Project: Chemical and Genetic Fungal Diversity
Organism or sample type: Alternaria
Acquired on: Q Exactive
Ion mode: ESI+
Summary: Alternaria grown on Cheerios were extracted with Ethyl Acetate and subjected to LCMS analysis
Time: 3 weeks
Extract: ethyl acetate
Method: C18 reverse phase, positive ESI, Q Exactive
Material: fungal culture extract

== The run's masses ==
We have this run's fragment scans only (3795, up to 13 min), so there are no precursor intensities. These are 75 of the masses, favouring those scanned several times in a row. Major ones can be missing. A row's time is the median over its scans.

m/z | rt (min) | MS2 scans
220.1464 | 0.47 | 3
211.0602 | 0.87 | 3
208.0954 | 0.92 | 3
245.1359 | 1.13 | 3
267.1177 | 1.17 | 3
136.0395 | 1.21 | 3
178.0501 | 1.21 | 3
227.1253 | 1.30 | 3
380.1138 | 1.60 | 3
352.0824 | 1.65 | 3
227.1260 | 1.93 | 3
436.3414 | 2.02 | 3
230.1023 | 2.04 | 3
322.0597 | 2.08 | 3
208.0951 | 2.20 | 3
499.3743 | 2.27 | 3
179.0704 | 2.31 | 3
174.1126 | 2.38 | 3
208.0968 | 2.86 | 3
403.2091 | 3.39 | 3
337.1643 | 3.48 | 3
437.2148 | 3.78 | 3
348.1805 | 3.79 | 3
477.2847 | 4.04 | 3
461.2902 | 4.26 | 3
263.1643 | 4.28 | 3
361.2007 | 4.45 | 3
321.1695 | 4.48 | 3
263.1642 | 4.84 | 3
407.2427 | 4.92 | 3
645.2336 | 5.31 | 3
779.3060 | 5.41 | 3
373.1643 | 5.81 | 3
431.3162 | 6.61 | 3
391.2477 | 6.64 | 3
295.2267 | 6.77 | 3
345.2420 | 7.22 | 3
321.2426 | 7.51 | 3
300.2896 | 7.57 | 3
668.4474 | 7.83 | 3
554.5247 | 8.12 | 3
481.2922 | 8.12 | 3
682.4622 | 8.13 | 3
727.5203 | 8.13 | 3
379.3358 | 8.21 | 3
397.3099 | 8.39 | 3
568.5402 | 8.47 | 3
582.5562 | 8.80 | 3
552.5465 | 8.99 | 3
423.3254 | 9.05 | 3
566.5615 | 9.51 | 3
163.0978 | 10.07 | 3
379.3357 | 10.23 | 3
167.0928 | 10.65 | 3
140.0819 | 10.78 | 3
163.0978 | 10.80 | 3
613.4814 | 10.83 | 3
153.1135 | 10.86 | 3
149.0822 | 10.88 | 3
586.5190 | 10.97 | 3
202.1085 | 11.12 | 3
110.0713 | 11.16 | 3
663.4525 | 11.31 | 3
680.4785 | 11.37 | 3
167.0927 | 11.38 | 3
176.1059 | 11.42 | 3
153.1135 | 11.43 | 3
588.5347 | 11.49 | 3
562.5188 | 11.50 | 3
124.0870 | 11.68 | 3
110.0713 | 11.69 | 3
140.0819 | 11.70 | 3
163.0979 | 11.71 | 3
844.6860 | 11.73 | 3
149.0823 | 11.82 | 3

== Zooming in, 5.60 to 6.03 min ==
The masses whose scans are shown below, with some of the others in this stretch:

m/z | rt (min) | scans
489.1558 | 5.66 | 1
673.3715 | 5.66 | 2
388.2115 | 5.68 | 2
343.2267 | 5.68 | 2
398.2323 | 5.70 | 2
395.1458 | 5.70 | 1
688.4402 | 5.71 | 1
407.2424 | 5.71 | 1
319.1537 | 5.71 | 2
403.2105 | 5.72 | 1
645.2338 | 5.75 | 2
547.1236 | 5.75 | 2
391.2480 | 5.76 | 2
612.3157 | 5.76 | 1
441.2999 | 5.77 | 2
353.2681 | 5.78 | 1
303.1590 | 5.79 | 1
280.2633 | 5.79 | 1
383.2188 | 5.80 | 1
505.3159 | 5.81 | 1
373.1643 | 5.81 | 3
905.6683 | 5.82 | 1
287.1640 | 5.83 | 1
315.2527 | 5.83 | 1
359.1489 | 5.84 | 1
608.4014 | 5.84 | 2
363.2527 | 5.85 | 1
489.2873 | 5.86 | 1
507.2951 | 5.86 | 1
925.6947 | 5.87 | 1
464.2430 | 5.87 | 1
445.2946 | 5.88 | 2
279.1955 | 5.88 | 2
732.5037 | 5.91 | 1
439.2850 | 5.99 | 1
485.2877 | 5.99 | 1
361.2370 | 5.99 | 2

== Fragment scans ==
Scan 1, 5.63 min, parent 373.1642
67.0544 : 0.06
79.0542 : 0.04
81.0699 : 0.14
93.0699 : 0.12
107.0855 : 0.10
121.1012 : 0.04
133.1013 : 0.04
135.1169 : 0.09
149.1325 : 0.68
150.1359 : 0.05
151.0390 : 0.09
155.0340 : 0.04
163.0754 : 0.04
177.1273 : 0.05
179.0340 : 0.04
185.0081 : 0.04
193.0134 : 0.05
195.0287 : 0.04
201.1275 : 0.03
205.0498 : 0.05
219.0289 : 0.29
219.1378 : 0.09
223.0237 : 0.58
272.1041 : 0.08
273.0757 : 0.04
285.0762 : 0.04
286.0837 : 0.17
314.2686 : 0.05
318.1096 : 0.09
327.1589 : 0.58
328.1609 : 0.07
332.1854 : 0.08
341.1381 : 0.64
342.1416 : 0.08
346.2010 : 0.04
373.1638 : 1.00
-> Tentative composition C21H25O6+. (p = 0.63).
Peaks:
- 67.0544 C5H7+
- 79.0542 C6H7+
- 81.0699 C6H9+
- 93.0699 C7H9+
- 107.0855 C8H11+
- 133.1013 C10H13+
- 135.1169 C10H15+
- 149.1325 C11H17+
- 151.0390 C8H7O3+
- 155.0340 C7H7O4+
- 163.0754 C10H11O2+
- 177.1273 C12H17O+
- 179.0340 C9H7O4+
- 185.0081 C7H5O6+
- 193.0134 C9H5O5+
- 195.0287 C9H7O5+
- 201.1275 C14H17O+
- 205.0498 C11H9O4+
- 219.0289 C11H7O5+
- 219.1378 C14H19O2+
- 223.0237 C10H7O6+
- 272.1041 C16H16O4+•
- 273.0757 C15H13O5+
- 285.0762 C16H13O5+ (loss of C5H12O)
- 286.0837 C16H14O5+•
- 318.1096 C17H18O6+•
- 327.1589 C20H23O4+ (loss of CH2O2)
- 341.1381 C20H21O5+ (loss of CH4O)
- 373.1638 C21H25O6+ precursor

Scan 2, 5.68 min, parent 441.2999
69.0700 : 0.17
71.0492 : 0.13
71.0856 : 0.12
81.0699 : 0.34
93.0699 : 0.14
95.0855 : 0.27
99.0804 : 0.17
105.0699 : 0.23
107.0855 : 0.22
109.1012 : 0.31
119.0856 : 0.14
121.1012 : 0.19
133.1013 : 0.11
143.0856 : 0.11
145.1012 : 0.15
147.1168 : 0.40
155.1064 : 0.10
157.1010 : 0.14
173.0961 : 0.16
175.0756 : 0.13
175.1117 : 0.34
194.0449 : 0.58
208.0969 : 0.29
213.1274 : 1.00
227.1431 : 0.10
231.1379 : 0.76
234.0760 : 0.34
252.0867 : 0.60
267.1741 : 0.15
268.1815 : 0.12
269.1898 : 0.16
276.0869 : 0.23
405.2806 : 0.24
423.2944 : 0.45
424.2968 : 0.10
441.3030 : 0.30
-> Ion formula C28H41O4+; adduct and structure open. (p = 0.99).
Peaks:
- 69.0700 C5H9+
- 71.0492 C4H7O+
- 71.0856 C5H11+
- 81.0699 C6H9+
- 93.0699 C7H9+
- 95.0855 C7H11+
- 99.0804 C6H11O+
- 105.0699 C8H9+
- 107.0855 C8H11+
- 109.1012 C8H13+
- 119.0856 C9H11+
- 133.1013 C10H13+
- 143.0856 C11H11+
- 145.1012 C11H13+
- 147.1168 C11H15+
- 155.1064 C9H15O2+
- 157.1010 C12H13+
- 173.0961 C12H13O+
- 175.0756 C11H11O2+
- 175.1117 C12H15O+
- 213.1274 C15H17O+
- 227.1431 C16H19O+
- 231.1379 C15H19O2+
- 267.1741 C19H23O+
- 268.1815 C19H24O+•
- 269.1898 C19H25O+
- 441.3030 C28H41O4+ precursor

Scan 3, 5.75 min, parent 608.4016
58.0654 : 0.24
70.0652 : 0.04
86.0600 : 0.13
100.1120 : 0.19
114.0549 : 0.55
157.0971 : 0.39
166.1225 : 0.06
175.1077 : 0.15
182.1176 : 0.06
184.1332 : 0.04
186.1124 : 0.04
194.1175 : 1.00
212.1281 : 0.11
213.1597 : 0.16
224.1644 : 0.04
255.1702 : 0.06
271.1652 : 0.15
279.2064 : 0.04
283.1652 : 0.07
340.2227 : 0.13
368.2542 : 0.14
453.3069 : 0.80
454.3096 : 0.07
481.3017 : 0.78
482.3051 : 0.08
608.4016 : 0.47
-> Ion formula C31H54N5O7+; adduct and structure open. (p = 1.00). Likely class: Peptidomimetics.
Peaks:
- 58.0654 C3H8N+
- 70.0652 C4H8N+
- 86.0600 C4H8NO+
- 100.1120 C6H14N+
- 114.0549 C5H8NO2+
- 157.0971 C7H13N2O2+
- 166.1225 C10H16NO+
- 175.1077 C7H15N2O3+
- 182.1176 C10H16NO2+
- 184.1332 C10H18NO2+
- 186.1124 C9H16NO3+
- 194.1175 C11H16NO2+
- 212.1281 C11H18NO3+
- 213.1597 C11H21N2O2+
- 224.1644 C13H22NO2+
- 255.1702 C13H23N2O3+
- 271.1652 C13H23N2O4+
- 279.2064 C16H27N2O2+
- 283.1652 C14H23N2O4+
- 340.2227 C17H30N3O4+
- 368.2542 C19H34N3O4+
- 453.3069 C23H41N4O5+
- 481.3017 C24H41N4O6+
- 608.4016 C31H54N5O7+ precursor

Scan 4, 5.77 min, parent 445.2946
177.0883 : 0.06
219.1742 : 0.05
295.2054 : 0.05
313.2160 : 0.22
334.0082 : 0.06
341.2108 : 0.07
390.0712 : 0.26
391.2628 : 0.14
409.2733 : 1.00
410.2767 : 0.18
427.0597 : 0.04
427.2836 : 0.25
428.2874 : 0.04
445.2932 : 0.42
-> Ion formula C27H41O5+; adduct and structure open. (p = 1.00).
Peaks:
- 219.1742 C15H23O+
- 295.2054 C21H27O+
- 313.2160 C21H29O2+
- 341.2108 C22H29O3+
- 391.2628 C27H35O2+ (loss of 3 H2O)
- 409.2733 C27H37O3+ (loss of 2 H2O)
- 427.2836 C27H39O4+ (loss of H2O)
- 445.2932 C27H41O5+ precursor

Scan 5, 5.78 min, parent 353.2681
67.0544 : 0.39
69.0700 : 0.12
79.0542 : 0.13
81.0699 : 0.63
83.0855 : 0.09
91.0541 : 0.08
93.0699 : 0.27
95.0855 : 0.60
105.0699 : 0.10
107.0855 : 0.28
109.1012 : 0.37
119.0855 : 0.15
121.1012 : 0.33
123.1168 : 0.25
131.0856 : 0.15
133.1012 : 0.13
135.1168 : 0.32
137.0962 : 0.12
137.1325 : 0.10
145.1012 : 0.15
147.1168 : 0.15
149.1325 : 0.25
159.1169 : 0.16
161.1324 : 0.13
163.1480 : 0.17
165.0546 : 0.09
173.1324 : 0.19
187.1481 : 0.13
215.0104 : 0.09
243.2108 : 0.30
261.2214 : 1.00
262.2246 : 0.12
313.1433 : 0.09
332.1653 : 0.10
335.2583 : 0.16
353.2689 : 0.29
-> Lipid MG 18:3 (C21H36O4, [M+H]+); chains and positions are not fixed. (p = 0.93).
Peaks:
- 67.0544 C5H7+
- 69.0700 C5H9+
- 79.0542 C6H7+
- 81.0699 C6H9+
- 83.0855 C6H11+
- 91.0541 C7H7+
- 93.0699 C7H9+
- 95.0855 C7H11+
- 105.0699 C8H9+
- 107.0855 C8H11+
- 109.1012 C8H13+
- 119.0855 C9H11+
- 123.1168 C9H15+
- 131.0856 C10H11+
- 133.1012 C10H13+
- 135.1168 C10H15+
- 137.0962 C9H13O+
- 137.1325 C10H17+
- 145.1012 C11H13+
- 147.1168 C11H15+
- 149.1325 C11H17+
- 159.1169 C12H15+
- 161.1324 C12H17+
- 163.1480 C12H19+
- 165.0546 C9H9O3+
- 173.1324 C13H17+
- 187.1481 C14H19+
- 243.2108 C18H27+
- 261.2214 C18H29O+ (loss of C3H8O3)
- 335.2583 C21H35O3+ (loss of H2O)
- 353.2689 C21H37O4+ precursor

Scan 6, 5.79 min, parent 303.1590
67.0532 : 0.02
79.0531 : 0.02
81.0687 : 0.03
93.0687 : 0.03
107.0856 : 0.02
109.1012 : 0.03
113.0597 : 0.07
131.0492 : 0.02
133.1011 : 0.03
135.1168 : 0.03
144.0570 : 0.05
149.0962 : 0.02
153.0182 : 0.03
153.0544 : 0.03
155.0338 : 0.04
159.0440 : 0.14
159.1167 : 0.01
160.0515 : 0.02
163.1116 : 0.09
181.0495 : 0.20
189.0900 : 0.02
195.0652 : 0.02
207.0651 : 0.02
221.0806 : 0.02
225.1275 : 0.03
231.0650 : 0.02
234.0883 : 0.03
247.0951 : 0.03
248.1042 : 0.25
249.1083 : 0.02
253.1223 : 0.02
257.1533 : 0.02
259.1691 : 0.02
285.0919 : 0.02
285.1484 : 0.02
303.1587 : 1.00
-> Ion formula C18H23O4+; adduct and structure open. (p = 0.98).
Peaks:
- 107.0856 C8H11+
- 109.1012 C8H13+
- 113.0597 C6H9O2+
- 131.0492 C9H7O+
- 133.1011 C10H13+
- 135.1168 C10H15+
- 144.0570 C10H8O+•
- 149.0962 C10H13O+
- 153.0182 C7H5O4+
- 153.0544 C8H9O3+
- 155.0338 C7H7O4+
- 159.0440 C10H7O2+
- 159.1167 C12H15+
- 163.1116 C11H15O+
- 181.0495 C9H9O4+
- 195.0652 C10H11O4+
- 207.0651 C11H11O4+ (loss of C7H12)
- 221.0806 C12H13O4+ (loss of C6H10)
- 225.1275 C16H17O+ (loss of C2H6O3)
- 231.0650 C13H11O4+ (loss of C5H12)
- 234.0883 C13H14O4+•
- 248.1042 C14H16O4+•
- 253.1223 C17H17O2+
- 257.1533 C17H21O2+ (loss of CH2O2)
- 259.1691 C17H23O2+ (loss of CO2)
- 285.1484 C18H21O3+ (loss of H2O)
- 303.1587 C18H23O4+ precursor

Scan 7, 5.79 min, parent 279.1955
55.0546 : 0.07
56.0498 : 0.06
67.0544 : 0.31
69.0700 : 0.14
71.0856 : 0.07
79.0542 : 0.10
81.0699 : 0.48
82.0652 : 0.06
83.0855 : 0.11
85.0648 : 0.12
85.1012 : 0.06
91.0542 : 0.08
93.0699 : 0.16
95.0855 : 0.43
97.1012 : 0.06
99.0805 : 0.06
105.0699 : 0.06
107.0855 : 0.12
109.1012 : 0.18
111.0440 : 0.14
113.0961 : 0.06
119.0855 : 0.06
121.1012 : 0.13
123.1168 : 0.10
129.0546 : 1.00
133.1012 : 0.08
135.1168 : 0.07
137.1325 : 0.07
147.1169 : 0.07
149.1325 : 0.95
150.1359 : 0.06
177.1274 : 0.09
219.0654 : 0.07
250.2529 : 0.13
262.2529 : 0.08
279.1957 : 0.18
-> Ion formula C17H27O3+; adduct and structure open. (p = 0.99).
Peaks:
- 55.0546 C4H7+
- 67.0544 C5H7+
- 69.0700 C5H9+
- 71.0856 C5H11+
- 79.0542 C6H7+
- 81.0699 C6H9+
- 83.0855 C6H11+
- 85.0648 C5H9O+
- 85.1012 C6H13+
- 91.0542 C7H7+
- 93.0699 C7H9+
- 95.0855 C7H11+
- 97.1012 C7H13+
- 99.0805 C6H11O+
- 105.0699 C8H9+
- 107.0855 C8H11+
- 109.1012 C8H13+
- 111.0440 C6H7O2+
- 113.0961 C7H13O+
- 119.0855 C9H11+
- 123.1168 C9H15+
- 129.0546 C6H9O3+
- 133.1012 C10H13+
- 135.1168 C10H15+
- 137.1325 C10H17+
- 147.1169 C11H15+
- 149.1325 C11H17+
- 177.1274 C12H17O+
- 279.1957 C17H27O3+ precursor

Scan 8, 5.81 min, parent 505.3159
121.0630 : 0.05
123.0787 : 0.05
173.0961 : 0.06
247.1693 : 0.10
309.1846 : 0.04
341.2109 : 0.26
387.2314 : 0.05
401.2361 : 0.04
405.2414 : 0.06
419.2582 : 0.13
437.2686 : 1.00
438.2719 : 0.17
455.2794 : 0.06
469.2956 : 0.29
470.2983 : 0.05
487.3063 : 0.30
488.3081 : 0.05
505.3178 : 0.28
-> Ion C29H45O7+, likely [M+H]+ of C29H44O7; structure open. (p = 0.91).
Peaks:
- 173.0961 C12H13O+
- 247.1693 C16H23O2+
- 341.2109 C22H29O3+
- 387.2314 C27H31O2+
- 405.2414 C27H33O3+
- 419.2582 C28H35O3+
- 437.2686 C28H37O4+
- 455.2794 C28H39O5+
- 469.2956 C29H41O5+ (loss of 2 H2O)
- 487.3063 C29H43O6+ (loss of H2O)
- 505.3178 C29H45O7+ precursor

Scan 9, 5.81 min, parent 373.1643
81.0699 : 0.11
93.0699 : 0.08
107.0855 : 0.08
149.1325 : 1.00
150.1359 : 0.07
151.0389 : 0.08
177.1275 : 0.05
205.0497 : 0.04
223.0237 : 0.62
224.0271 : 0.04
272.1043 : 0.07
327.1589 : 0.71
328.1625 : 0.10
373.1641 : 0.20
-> Precursor ion composition C21H25O6+; no structure assigned.
Peaks:
- 81.0699 C6H9+
- 93.0699 C7H9+
- 107.0855 C8H11+
- 149.1325 C11H17+
- 151.0389 C8H7O3+
- 177.1275 C12H17O+
- 205.0497 C11H9O4+
- 223.0237 C10H7O6+
- 327.1589 C20H23O4+ (loss of CH2O2)
- 373.1641 C21H25O6+ precursor

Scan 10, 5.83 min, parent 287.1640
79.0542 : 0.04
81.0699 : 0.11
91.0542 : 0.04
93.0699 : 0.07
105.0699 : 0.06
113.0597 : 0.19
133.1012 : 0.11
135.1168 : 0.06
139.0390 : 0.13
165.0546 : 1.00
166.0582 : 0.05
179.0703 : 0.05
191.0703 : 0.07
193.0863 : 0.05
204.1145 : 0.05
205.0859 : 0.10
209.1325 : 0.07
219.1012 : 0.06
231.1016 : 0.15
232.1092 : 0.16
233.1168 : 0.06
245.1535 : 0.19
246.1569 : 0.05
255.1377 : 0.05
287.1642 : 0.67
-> Ion formula C18H23O3+; adduct and structure open. (p = 1.00).
Peaks:
- 79.0542 C6H7+
- 81.0699 C6H9+
- 91.0542 C7H7+
- 93.0699 C7H9+
- 105.0699 C8H9+
- 113.0597 C6H9O2+
- 133.1012 C10H13+
- 135.1168 C10H15+
- 139.0390 C7H7O3+
- 165.0546 C9H9O3+
- 179.0703 C10H11O3+
- 191.0703 C11H11O3+ (loss of C7H12)
- 193.0863 C11H13O3+ (loss of C7H10)
- 205.0859 C12H13O3+ (loss of C6H10)
- 209.1325 C16H17+ (loss of C2H6O3)
- 219.1012 C13H15O3+ (loss of C5H8)
- 231.1016 C14H15O3+ (loss of C4H8)
- 232.1092 C14H16O3+•
- 233.1168 C14H17O3+ (loss of C4H6)
- 245.1535 C16H21O2+ (loss of C2H2O)
- 255.1377 C17H19O2+ (loss of CH4O)
- 287.1642 C18H23O3+ precursor

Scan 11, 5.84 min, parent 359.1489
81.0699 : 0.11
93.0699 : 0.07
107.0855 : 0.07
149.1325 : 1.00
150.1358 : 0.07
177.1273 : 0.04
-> Ion formula C20H23O6+; adduct and structure open. (p = 0.99).
Peaks:
- 81.0699 C6H9+
- 93.0699 C7H9+
- 107.0855 C8H11+
- 149.1325 C11H17+
- 177.1273 C12H17O+

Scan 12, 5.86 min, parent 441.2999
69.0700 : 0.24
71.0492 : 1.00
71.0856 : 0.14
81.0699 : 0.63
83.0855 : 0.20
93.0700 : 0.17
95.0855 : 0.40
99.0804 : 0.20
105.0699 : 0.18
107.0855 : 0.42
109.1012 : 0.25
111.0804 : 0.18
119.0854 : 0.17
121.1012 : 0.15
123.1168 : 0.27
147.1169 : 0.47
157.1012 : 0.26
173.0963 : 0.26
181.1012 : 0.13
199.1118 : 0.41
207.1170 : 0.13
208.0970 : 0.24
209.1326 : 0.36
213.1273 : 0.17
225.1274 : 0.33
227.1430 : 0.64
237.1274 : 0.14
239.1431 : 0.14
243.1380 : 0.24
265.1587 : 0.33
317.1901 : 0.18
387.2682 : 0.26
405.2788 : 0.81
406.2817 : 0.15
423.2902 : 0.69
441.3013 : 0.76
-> Ion formula C28H41O4+; adduct and structure open. (p = 0.99). Likely class: Steroids and steroid derivatives.
Peaks:
- 69.0700 C5H9+
- 71.0492 C4H7O+
- 71.0856 C5H11+
- 81.0699 C6H9+
- 83.0855 C6H11+
- 93.0700 C7H9+
- 95.0855 C7H11+
- 99.0804 C6H11O+
- 105.0699 C8H9+
- 107.0855 C8H11+
- 109.1012 C8H13+
- 111.0804 C7H11O+
- 119.0854 C9H11+
- 123.1168 C9H15+
- 147.1169 C11H15+
- 157.1012 C12H13+
- 173.0963 C12H13O+
- 181.1012 C14H13+
- 199.1118 C14H15O+
- 207.1170 C16H15+
- 209.1326 C16H17+
- 213.1273 C15H17O+
- 225.1274 C16H17O+
- 227.1430 C16H19O+
- 237.1274 C17H17O+
- 239.1431 C17H19O+
- 243.1380 C16H19O2+
- 265.1587 C19H21O+
- 387.2682 C28H35O+ (loss of 3 H2O)
- 405.2788 C28H37O2+ (loss of 2 H2O)
- 423.2902 C28H39O3+ (loss of H2O)
- 441.3013 C28H41O4+ precursor

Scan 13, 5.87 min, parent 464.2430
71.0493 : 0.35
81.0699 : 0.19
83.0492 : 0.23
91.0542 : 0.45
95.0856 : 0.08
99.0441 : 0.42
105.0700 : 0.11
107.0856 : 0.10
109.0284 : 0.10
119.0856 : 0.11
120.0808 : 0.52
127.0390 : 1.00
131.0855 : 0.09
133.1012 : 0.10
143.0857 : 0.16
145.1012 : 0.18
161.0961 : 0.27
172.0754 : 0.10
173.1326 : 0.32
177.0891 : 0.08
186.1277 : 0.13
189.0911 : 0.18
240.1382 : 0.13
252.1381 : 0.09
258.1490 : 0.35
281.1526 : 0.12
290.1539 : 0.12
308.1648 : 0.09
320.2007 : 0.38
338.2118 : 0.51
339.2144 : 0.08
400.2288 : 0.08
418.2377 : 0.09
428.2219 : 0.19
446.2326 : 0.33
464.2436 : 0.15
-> Ion formula C28H34NO5+; adduct and structure open. (p = 1.00).
Peaks:
- 71.0493 C4H7O+
- 81.0699 C6H9+
- 83.0492 C5H7O+
- 91.0542 C7H7+
- 95.0856 C7H11+
- 99.0441 C5H7O2+
- 105.0700 C8H9+
- 107.0856 C8H11+
- 109.0284 C6H5O2+
- 119.0856 C9H11+
- 120.0808 C8H10N+
- 127.0390 C6H7O3+
- 131.0855 C10H11+
- 133.1012 C10H13+
- 143.0857 C11H11+
- 145.1012 C11H13+
- 161.0961 C11H13O+
- 172.0754 C11H10NO+
- 173.1326 C13H17+
- 186.1277 C13H16N+
- 189.0911 C12H13O2+
- 240.1382 C16H18NO+
- 252.1381 C17H18NO+
- 258.1490 C16H20NO2+
- 290.1539 C20H20NO+
- 308.1648 C20H22NO2+
- 320.2007 C22H26NO+
- 338.2118 C22H28NO2+
- 418.2377 C27H32NO3+ (loss of CH2O2)
- 428.2219 C28H30NO3+ (loss of 2 H2O)
- 446.2326 C28H32NO4+ (loss of H2O)
- 464.2436 C28H34NO5+ precursor

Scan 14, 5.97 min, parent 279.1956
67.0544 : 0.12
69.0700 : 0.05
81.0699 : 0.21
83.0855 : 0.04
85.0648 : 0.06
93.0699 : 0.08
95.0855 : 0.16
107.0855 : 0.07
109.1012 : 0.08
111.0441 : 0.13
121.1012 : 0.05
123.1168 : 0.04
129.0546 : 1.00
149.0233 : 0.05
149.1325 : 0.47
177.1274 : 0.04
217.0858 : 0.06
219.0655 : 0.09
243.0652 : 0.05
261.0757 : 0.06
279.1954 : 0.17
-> Ion formula C17H27O3+; adduct and structure open. (p = 0.99).
Peaks:
- 67.0544 C5H7+
- 69.0700 C5H9+
- 81.0699 C6H9+
- 83.0855 C6H11+
- 85.0648 C5H9O+
- 93.0699 C7H9+
- 95.0855 C7H11+
- 107.0855 C8H11+
- 109.1012 C8H13+
- 111.0441 C6H7O2+
- 123.1168 C9H15+
- 129.0546 C6H9O3+
- 149.1325 C11H17+
- 177.1274 C12H17O+
- 279.1954 C17H27O3+ precursor

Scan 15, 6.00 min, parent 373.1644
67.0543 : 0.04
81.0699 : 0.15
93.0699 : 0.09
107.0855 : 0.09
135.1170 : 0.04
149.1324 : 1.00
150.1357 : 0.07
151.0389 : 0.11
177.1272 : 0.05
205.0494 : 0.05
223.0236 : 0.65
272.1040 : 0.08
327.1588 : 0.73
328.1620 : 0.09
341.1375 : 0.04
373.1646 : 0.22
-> The ion is best explained as C21H25O6+.
Peaks:
- 67.0543 C5H7+
- 81.0699 C6H9+
- 93.0699 C7H9+
- 107.0855 C8H11+
- 135.1170 C10H15+
- 149.1324 C11H17+
- 151.0389 C8H7O3+
- 177.1272 C12H17O+
- 205.0494 C11H9O4+
- 223.0236 C10H7O6+
- 327.1588 C20H23O4+ (loss of CH2O2)
- 341.1375 C20H21O5+ (loss of CH4O)
- 373.1646 C21H25O6+ precursor

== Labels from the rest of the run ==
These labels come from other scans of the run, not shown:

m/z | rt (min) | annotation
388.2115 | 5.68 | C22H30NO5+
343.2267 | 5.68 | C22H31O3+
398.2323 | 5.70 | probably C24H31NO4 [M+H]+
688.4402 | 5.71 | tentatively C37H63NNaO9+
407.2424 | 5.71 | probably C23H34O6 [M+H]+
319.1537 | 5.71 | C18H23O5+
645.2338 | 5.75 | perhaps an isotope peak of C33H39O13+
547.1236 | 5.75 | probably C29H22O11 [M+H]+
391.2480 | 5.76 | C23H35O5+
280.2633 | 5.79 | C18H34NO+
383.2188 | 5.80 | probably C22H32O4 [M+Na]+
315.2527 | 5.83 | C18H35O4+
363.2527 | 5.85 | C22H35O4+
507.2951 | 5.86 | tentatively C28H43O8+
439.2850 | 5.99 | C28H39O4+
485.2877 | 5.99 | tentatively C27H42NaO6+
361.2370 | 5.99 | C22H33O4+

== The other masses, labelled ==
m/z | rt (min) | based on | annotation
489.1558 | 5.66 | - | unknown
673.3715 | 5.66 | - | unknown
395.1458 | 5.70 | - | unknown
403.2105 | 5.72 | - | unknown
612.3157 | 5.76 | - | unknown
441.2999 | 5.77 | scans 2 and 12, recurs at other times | C28H41O4+ (perhaps background, or a peak's tail)
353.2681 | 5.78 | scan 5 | MG 18:3, C21H36O4 [M+H]+
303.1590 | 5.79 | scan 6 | C18H23O4+
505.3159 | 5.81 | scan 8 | probably C29H44O7 [M+H]+
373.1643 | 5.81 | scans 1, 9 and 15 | tentatively C21H25O6+
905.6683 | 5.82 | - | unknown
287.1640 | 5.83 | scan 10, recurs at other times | C18H23O3+ (perhaps background, or a peak's tail)
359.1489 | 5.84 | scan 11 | C20H23O6+
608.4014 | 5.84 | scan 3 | C31H54N5O7+
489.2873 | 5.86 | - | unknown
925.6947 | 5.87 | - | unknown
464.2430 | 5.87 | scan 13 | C28H34NO5+
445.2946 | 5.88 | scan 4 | C27H41O5+
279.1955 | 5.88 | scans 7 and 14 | C17H27O3+
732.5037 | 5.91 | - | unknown